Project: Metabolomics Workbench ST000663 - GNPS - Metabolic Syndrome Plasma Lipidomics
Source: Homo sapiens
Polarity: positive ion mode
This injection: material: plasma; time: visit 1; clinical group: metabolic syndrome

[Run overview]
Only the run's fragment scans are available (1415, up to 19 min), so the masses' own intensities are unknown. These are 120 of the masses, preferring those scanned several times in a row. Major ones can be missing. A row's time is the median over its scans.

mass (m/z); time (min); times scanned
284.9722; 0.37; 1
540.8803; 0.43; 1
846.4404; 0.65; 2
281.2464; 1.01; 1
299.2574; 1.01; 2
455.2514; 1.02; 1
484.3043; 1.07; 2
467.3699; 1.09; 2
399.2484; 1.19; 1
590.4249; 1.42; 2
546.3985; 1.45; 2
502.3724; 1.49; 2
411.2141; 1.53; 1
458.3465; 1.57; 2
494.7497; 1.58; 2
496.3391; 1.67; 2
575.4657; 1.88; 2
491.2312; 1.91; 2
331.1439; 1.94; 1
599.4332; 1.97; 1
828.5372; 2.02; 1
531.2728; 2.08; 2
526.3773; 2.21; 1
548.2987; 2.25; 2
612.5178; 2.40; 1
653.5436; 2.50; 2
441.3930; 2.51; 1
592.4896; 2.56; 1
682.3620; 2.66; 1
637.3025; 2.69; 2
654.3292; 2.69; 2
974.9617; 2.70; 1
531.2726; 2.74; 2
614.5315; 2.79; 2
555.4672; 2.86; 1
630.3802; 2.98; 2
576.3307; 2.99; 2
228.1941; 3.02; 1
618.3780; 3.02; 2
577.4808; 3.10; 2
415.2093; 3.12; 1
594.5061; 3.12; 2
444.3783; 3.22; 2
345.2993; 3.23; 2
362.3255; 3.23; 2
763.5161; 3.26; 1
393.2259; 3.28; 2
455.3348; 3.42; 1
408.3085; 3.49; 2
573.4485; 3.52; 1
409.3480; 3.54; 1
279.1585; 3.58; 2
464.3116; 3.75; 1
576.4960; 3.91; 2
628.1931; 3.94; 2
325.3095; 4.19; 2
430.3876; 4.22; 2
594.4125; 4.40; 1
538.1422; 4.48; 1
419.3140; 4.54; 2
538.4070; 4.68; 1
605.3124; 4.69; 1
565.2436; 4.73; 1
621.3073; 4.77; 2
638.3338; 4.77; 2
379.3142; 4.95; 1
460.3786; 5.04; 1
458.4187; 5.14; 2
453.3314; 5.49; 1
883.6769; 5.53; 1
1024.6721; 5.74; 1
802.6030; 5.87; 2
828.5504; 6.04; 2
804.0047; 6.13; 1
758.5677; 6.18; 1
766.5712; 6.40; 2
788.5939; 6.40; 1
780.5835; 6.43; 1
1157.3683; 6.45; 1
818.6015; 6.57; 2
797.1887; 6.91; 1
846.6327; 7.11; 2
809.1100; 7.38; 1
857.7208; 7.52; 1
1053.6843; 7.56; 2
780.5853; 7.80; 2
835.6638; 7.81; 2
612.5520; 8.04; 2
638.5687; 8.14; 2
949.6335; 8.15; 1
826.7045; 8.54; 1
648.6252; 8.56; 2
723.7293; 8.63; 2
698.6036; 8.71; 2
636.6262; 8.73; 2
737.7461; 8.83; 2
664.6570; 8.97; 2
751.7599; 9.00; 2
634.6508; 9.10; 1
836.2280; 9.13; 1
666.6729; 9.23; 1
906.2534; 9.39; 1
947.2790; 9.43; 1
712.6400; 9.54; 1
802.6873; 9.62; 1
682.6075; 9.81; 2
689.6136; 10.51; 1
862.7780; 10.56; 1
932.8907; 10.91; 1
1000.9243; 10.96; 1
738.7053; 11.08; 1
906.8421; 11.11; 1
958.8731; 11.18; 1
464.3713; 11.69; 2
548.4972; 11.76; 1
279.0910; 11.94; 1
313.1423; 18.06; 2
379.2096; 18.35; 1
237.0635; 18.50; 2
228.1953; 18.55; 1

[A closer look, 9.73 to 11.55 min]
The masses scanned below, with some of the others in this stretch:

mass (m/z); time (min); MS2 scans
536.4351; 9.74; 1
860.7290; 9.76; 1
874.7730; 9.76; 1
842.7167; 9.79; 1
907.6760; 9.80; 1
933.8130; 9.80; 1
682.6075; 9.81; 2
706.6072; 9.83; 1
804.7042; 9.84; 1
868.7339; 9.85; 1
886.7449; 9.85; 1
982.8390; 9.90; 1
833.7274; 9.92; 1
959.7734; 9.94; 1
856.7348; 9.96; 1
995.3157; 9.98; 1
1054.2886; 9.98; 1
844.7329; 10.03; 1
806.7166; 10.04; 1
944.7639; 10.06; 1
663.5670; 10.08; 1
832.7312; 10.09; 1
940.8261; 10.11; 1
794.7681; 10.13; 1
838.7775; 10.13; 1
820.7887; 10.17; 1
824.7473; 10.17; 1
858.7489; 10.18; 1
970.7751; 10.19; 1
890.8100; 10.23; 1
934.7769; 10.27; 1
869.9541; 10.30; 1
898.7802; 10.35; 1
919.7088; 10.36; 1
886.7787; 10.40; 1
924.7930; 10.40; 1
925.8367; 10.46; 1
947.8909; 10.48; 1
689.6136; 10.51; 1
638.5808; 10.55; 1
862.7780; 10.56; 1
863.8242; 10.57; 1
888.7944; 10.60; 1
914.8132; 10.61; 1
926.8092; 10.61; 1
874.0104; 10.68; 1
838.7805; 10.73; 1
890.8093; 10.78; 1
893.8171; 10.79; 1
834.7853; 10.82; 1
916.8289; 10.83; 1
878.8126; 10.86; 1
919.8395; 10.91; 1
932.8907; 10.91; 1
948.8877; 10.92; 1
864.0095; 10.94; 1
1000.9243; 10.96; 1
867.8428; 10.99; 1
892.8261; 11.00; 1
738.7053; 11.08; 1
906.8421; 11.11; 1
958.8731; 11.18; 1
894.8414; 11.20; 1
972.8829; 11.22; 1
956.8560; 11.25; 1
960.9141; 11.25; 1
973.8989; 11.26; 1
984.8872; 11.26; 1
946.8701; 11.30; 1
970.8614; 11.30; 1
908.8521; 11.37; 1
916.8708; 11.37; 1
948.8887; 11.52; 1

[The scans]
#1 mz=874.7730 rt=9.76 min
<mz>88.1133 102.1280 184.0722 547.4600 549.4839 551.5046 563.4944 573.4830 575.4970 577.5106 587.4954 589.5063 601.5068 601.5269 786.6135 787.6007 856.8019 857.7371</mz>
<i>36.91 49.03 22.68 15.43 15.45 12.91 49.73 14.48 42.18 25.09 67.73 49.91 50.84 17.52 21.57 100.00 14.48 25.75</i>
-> Best ion formula, uncertain: C55H104NO6+. This scan alone may not settle the call.

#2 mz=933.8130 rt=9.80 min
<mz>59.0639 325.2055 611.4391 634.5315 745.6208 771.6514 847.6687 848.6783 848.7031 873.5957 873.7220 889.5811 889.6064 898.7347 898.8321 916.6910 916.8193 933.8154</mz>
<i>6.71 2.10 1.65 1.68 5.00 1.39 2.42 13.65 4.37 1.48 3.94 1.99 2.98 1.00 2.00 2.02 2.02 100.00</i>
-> Best ion formula, uncertain: C57H109N2O7+. This ion alone may not settle the call.

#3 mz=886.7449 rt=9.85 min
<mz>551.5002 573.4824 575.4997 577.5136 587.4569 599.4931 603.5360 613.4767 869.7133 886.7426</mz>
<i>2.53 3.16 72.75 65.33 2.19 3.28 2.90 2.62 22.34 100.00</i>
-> Best ion formula, uncertain: C55H100NO7+.

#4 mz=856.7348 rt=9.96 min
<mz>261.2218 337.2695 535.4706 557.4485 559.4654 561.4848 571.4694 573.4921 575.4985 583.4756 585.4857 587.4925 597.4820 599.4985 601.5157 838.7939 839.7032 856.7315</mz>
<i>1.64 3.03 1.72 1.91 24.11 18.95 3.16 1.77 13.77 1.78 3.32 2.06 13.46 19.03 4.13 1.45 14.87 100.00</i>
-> The ion is C54H98NO6+. Class: Glycerolipids.
Peak formulas, by exact mass:
  856.7315 = C54H98NO6+ precursor
  601.5157 = C39H69O4+
  599.4985 = C39H67O4+
  585.4857 = C38H65O4+
  583.4756 = C38H63O4+
  575.4985 = C37H67O4+
  571.4694 = C37H63O4+
  561.4848 = C36H65O4+
  535.4706 = C34H63O4+
  261.2218 = C18H29O+

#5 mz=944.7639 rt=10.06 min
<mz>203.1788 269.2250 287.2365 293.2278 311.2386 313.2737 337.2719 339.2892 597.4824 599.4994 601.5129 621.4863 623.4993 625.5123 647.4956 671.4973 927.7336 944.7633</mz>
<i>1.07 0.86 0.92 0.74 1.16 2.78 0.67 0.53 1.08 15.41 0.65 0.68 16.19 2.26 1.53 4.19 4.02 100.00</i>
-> The ion is C61H102NO6+. Class: Glycerolipids.
Peak formulas, by exact mass:
  944.7633 = C61H102NO6+ precursor
  623.4993 = C41H67O4+
  621.4863 = C41H65O4+
  599.4994 = C39H67O4+
  337.2719 = C21H37O3+
  313.2737 = C19H37O3+
  311.2386 = C22H31O+
  293.2278 = C22H29+
  287.2365 = C20H31O+
  269.2250 = C20H29+
  203.1788 = C15H23+

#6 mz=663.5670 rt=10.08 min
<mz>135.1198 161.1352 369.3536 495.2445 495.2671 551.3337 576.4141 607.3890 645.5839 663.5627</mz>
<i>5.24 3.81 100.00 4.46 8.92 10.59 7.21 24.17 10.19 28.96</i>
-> The ion is C45H75O3+. This ion alone may not settle the call.
Peak formulas, by exact mass:
  663.5627 = C45H75O3+ precursor
  369.3536 = C27H45+

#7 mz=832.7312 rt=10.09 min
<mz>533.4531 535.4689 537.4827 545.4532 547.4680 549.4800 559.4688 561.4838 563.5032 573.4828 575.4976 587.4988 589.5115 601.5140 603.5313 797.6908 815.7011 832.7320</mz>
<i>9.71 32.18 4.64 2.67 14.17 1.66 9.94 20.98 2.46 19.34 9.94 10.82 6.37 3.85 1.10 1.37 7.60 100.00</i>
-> The ion is C52H98NO6+. Class: Glycerolipids.
Peak formulas, by exact mass:
  832.7320 = C52H98NO6+ precursor
  601.5140 = C39H69O4+
  587.4988 = C38H67O4+
  563.5032 = C36H67O4+
  561.4838 = C36H65O4+
  559.4688 = C36H63O4+
  547.4680 = C35H63O4+
  545.4532 = C35H61O4+
  535.4689 = C34H63O4+
  533.4531 = C34H61O4+

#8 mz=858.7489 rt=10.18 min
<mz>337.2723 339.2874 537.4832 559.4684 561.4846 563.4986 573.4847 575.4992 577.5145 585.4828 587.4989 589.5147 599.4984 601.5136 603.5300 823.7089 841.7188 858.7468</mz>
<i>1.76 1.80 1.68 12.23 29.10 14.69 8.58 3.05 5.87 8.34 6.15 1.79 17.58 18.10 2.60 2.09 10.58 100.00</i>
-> The ion is C54H100NO6+. Class: Glycerolipids.
Peak formulas, by exact mass:
  858.7468 = C54H100NO6+ precursor
  603.5300 = C39H71O4+
  599.4984 = C39H67O4+
  589.5147 = C38H69O4+
  587.4989 = C38H67O4+
  585.4828 = C38H65O4+
  577.5145 = C37H69O4+
  575.4992 = C37H67O4+
  573.4847 = C37H65O4+
  561.4846 = C36H65O4+
  559.4684 = C36H63O4+
  537.4832 = C34H65O4+
  339.2874 = C21H39O3+
  337.2723 = C21H37O3+

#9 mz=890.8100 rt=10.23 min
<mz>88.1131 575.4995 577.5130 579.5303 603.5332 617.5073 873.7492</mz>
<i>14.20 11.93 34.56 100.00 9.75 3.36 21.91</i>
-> The ion is C56H108NO6+. Class: Glycerolipids.
Peak formulas, by exact mass:
  603.5332 = C39H71O4+
  579.5303 = C37H71O4+
  575.4995 = C37H67O4+

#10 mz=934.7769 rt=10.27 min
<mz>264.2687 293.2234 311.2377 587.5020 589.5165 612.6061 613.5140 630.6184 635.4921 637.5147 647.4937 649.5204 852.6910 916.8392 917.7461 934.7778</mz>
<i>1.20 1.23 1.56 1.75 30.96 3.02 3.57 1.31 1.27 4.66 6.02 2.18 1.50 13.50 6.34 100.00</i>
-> Ion C60H104NO6+, likely [M+NH4]+ of C60H100O6; structure open. Class: Glycerolipids.
Peak formulas, by exact mass:
  934.7778 = C60H104NO6+ precursor
  649.5204 = C43H69O4+
  647.4937 = C42H65NO4+•
  637.5147 = C42H69O4+
  630.6184 = C42H80NO2+
  613.5140 = C40H69O4+
  612.6061 = C42H78NO+
  589.5165 = C38H69O4+
  587.5020 = C38H67O4+
  311.2377 = C22H31O+

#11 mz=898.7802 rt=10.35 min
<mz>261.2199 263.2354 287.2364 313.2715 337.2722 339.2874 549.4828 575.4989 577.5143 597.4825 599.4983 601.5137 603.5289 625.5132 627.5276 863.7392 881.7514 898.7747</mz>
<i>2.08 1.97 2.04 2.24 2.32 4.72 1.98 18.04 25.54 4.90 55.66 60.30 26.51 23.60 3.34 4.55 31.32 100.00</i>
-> The ion is best explained as C57H104NO6+.
Peak formulas, by exact mass:
  898.7747 = C57H104NO6+ precursor
  577.5143 = C37H69O4+
  575.4989 = C37H67O4+
  339.2874 = C21H39O3+

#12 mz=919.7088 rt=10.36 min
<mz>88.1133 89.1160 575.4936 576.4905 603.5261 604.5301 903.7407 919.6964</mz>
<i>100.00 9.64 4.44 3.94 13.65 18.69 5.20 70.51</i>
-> Best ion formula, uncertain: C57H100KO6+. This ion alone may not settle the call.

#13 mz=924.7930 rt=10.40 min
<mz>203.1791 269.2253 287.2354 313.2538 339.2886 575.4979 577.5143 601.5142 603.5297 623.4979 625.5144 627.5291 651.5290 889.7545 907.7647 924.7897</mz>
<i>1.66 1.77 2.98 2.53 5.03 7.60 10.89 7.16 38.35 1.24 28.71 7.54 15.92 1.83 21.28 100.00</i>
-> Precursor ion composition C59H106NO6+; no structure assigned.
Peak formulas, by exact mass:
  924.7897 = C59H106NO6+ precursor
  625.5144 = C41H69O4+
  603.5297 = C39H71O4+
  601.5142 = C39H69O4+
  577.5143 = C37H69O4+
  339.2886 = C21H39O3+
  313.2538 = C22H33O+
  287.2354 = C20H31O+
  269.2253 = C20H29+
  203.1791 = C15H23+

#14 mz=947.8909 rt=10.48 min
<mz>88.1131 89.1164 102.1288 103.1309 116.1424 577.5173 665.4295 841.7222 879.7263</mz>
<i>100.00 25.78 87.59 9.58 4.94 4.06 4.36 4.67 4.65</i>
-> By mass alone: 102.1288 C6H16N+, 88.1131 C5H14N+.

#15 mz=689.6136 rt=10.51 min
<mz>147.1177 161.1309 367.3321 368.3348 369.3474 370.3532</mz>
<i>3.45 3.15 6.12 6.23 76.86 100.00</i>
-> Formula candidates: C43H81N2O4+ 0.43.

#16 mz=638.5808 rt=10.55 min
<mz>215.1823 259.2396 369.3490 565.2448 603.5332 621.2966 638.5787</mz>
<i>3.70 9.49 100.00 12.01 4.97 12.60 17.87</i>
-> Lipid: CE 16:2 (C43H72O2, [M+NH4]+).
Peak formulas, by exact mass:
  369.3490 = C27H45+

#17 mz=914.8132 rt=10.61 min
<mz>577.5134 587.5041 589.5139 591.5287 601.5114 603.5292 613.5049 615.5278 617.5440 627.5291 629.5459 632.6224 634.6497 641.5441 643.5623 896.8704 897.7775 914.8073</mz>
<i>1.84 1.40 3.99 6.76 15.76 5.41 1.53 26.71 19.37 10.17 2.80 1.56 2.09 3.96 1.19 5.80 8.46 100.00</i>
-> Level 4: C58H108NO6+.
Peak formulas, by exact mass:
  914.8073 = C58H108NO6+ precursor
  643.5623 = C42H75O4+
  634.6497 = C42H84NO2+
  629.5459 = C41H73O4+
  587.5041 = C38H67O4+

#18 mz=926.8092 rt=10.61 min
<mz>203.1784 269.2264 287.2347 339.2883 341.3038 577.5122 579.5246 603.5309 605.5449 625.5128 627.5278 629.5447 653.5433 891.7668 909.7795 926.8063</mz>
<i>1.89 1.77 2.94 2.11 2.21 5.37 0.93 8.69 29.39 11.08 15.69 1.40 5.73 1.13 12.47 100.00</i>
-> Best ion formula, uncertain: C59H106NO6+. The selected precursor is its M+2 isotope peak.

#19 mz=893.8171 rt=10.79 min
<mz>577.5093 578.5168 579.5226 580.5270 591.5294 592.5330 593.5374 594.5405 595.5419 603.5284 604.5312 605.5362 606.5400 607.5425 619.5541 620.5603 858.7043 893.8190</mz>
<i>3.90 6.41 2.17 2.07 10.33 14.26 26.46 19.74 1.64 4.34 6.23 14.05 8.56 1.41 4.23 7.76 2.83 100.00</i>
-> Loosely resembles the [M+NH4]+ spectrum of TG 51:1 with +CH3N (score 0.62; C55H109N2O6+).

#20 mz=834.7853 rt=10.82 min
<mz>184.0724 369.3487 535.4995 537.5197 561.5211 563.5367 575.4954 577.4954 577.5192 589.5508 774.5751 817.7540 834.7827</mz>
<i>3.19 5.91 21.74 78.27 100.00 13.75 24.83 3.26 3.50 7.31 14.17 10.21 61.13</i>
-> Tentative: TG O-50:2 (C53H100O5, [M+NH4]+). (ether triacylglycerol).
Peak formulas, by exact mass:
  834.7827 = C53H104NO5+ precursor
  561.5211 = C37H69O3+
  537.5197 = C35H69O3+

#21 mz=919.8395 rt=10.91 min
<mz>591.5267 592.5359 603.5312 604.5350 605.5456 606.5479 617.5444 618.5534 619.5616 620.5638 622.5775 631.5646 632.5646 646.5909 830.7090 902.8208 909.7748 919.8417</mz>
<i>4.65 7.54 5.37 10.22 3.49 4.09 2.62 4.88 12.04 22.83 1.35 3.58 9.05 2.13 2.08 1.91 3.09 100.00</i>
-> Best ion formula, uncertain: C58H112NO6+. The selected precursor is its M+1 isotope peak.

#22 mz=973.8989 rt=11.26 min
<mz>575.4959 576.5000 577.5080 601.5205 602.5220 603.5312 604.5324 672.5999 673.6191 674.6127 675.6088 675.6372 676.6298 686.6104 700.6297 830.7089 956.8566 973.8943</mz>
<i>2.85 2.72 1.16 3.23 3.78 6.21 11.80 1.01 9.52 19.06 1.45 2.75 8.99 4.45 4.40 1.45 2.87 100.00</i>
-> Best ion formula, uncertain: C62H118NO6+. The selected precursor is its M+1 isotope peak.

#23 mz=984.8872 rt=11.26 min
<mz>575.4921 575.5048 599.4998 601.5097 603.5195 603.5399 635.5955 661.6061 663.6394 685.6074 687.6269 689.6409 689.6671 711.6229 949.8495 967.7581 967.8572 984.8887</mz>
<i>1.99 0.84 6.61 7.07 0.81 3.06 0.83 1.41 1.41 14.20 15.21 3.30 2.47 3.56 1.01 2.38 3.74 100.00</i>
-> The ion is C63H118NO6+. Class: Glycerolipids.
Peak formulas, by exact mass:
  984.8887 = C63H118NO6+ precursor
  711.6229 = C47H83O4+
  689.6409 = C45H85O4+
  687.6269 = C45H83O4+
  685.6074 = C45H81O4+
  663.6394 = C47H83O+
  635.5955 = C41H79O4+
  601.5097 = C38H67NO4+•
  599.4998 = C39H67O4+
  575.5048 = C37H67O4+
  575.4921 = C36H65NO4+•

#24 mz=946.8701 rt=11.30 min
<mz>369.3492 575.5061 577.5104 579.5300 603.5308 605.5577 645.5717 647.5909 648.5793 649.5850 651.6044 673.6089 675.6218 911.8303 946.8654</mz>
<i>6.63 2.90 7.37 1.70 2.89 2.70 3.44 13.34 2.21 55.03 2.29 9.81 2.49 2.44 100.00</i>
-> Level 3: TG 57:2 | C60H112O6 | [M+NH4]+.
Peak formulas, by exact mass:
  673.6089 = C44H81O4+
  603.5308 = C39H71O4+
  575.5061 = C37H67O4+
  369.3492 = C27H45+

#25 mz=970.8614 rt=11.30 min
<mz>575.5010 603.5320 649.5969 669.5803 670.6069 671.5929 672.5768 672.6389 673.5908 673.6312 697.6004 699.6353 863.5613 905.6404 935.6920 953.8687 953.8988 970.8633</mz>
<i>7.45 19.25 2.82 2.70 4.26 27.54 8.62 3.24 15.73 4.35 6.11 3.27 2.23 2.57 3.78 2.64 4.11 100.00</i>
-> Best ion formula, uncertain: C62H114NO6+. The selected precursor is its M+2 isotope peak.

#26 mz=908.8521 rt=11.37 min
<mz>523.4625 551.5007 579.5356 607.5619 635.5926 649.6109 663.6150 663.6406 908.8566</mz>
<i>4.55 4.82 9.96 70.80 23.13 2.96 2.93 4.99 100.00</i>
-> Best ion formula, uncertain: C57H114NO6+.
Peak formulas, by exact mass:
  908.8566 = C57H114NO6+ precursor
  649.6109 = C42H81O4+
  635.5926 = C41H79O4+
  607.5619 = C39H75O4+
  579.5356 = C37H71O4+
  551.5007 = C35H67O4+

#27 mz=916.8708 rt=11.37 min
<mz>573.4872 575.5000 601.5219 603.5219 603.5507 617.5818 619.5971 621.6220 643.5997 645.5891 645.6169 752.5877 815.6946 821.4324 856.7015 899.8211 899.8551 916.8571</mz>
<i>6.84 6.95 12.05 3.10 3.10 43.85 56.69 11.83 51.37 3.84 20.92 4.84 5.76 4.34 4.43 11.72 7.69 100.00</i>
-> Best ion formula, uncertain: C59H114NO5+. Class: Glycerolipids.
Peak formulas, by exact mass:
  645.6169 = C43H81O3+
  643.5997 = C43H79O3+
  621.6220 = C41H81O3+
  617.5818 = C41H77O3+
  575.5000 = C37H67O4+

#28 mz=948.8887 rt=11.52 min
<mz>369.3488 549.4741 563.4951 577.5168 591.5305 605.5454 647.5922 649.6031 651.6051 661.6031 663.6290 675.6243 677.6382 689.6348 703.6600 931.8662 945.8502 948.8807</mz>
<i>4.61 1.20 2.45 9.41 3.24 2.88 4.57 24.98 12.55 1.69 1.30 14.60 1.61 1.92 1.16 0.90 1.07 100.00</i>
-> The ion is best explained as C60H118NO6+.
Peak formulas, by exact mass:
  703.6600 = C46H87O4+
  675.6243 = C44H83O4+
  663.6290 = C43H83O4+
  647.5922 = C42H79O4+
  605.5454 = C39H73O4+
  591.5305 = C38H71O4+
  577.5168 = C37H69O4+
  369.3488 = C27H45+

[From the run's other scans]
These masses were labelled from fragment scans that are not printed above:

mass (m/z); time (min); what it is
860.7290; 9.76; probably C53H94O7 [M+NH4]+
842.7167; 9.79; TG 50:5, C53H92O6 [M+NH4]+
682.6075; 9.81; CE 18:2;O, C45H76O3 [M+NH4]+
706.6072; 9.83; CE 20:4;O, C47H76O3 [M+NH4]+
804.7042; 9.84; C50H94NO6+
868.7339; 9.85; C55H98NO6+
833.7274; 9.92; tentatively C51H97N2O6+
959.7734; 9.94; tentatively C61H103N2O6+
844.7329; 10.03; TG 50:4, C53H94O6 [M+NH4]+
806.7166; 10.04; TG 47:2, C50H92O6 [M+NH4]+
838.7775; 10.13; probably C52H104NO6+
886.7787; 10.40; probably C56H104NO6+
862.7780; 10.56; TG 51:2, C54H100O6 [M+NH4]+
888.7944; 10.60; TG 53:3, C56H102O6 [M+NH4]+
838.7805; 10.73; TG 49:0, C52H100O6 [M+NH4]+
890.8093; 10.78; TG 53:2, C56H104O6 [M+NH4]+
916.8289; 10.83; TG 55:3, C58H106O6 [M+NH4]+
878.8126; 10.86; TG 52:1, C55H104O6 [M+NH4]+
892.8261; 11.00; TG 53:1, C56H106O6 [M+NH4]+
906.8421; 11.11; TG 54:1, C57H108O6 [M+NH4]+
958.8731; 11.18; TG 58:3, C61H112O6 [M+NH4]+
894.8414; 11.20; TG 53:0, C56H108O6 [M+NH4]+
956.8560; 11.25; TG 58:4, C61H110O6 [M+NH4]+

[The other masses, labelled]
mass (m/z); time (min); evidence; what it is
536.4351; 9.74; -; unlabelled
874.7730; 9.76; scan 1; tentatively C55H104NO6+
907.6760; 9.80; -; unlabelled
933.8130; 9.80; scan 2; tentatively C57H109N2O7+
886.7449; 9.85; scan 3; tentatively C55H100NO7+
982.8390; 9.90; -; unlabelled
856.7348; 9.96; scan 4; C54H98NO6+
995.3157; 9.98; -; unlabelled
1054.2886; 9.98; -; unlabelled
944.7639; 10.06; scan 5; C61H102NO6+
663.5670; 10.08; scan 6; probably C45H75O3+
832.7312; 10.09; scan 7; C52H98NO6+
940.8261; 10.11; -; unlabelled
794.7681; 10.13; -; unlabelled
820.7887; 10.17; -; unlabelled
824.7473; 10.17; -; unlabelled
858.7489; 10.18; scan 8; C54H100NO6+
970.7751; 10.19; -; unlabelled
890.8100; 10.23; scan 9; C56H108NO6+
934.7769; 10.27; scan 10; probably C60H100O6 [M+NH4]+
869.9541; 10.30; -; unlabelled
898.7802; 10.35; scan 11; C57H104NO6+
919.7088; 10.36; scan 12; tentatively C57H100KO6+
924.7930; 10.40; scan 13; C59H106NO6+
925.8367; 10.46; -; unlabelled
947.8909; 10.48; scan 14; unlabelled
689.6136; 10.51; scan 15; unlabelled
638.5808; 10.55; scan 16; CE 16:2, C43H72O2 [M+NH4]+
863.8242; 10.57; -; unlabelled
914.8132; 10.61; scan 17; C58H108NO6+
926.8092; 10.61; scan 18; perhaps an isotope peak of C59H106NO6+
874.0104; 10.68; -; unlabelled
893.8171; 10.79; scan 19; unlabelled
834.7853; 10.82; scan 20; tentatively TG O-50:2 or an isomer, C53H100O5 [M+NH4]+
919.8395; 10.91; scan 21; perhaps an isotope peak of C58H112NO6+
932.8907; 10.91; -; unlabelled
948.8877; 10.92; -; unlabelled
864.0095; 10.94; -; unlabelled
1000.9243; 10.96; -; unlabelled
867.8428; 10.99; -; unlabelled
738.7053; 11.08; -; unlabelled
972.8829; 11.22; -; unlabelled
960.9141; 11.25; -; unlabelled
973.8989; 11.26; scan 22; perhaps an isotope peak of C62H118NO6+
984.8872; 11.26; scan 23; C63H118NO6+
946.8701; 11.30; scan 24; TG 57:2, C60H112O6 [M+NH4]+
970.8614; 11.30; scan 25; perhaps an isotope peak of C62H114NO6+
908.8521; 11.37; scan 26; tentatively C57H114NO6+
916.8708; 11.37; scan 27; tentatively C59H114NO5+
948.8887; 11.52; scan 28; C60H118NO6+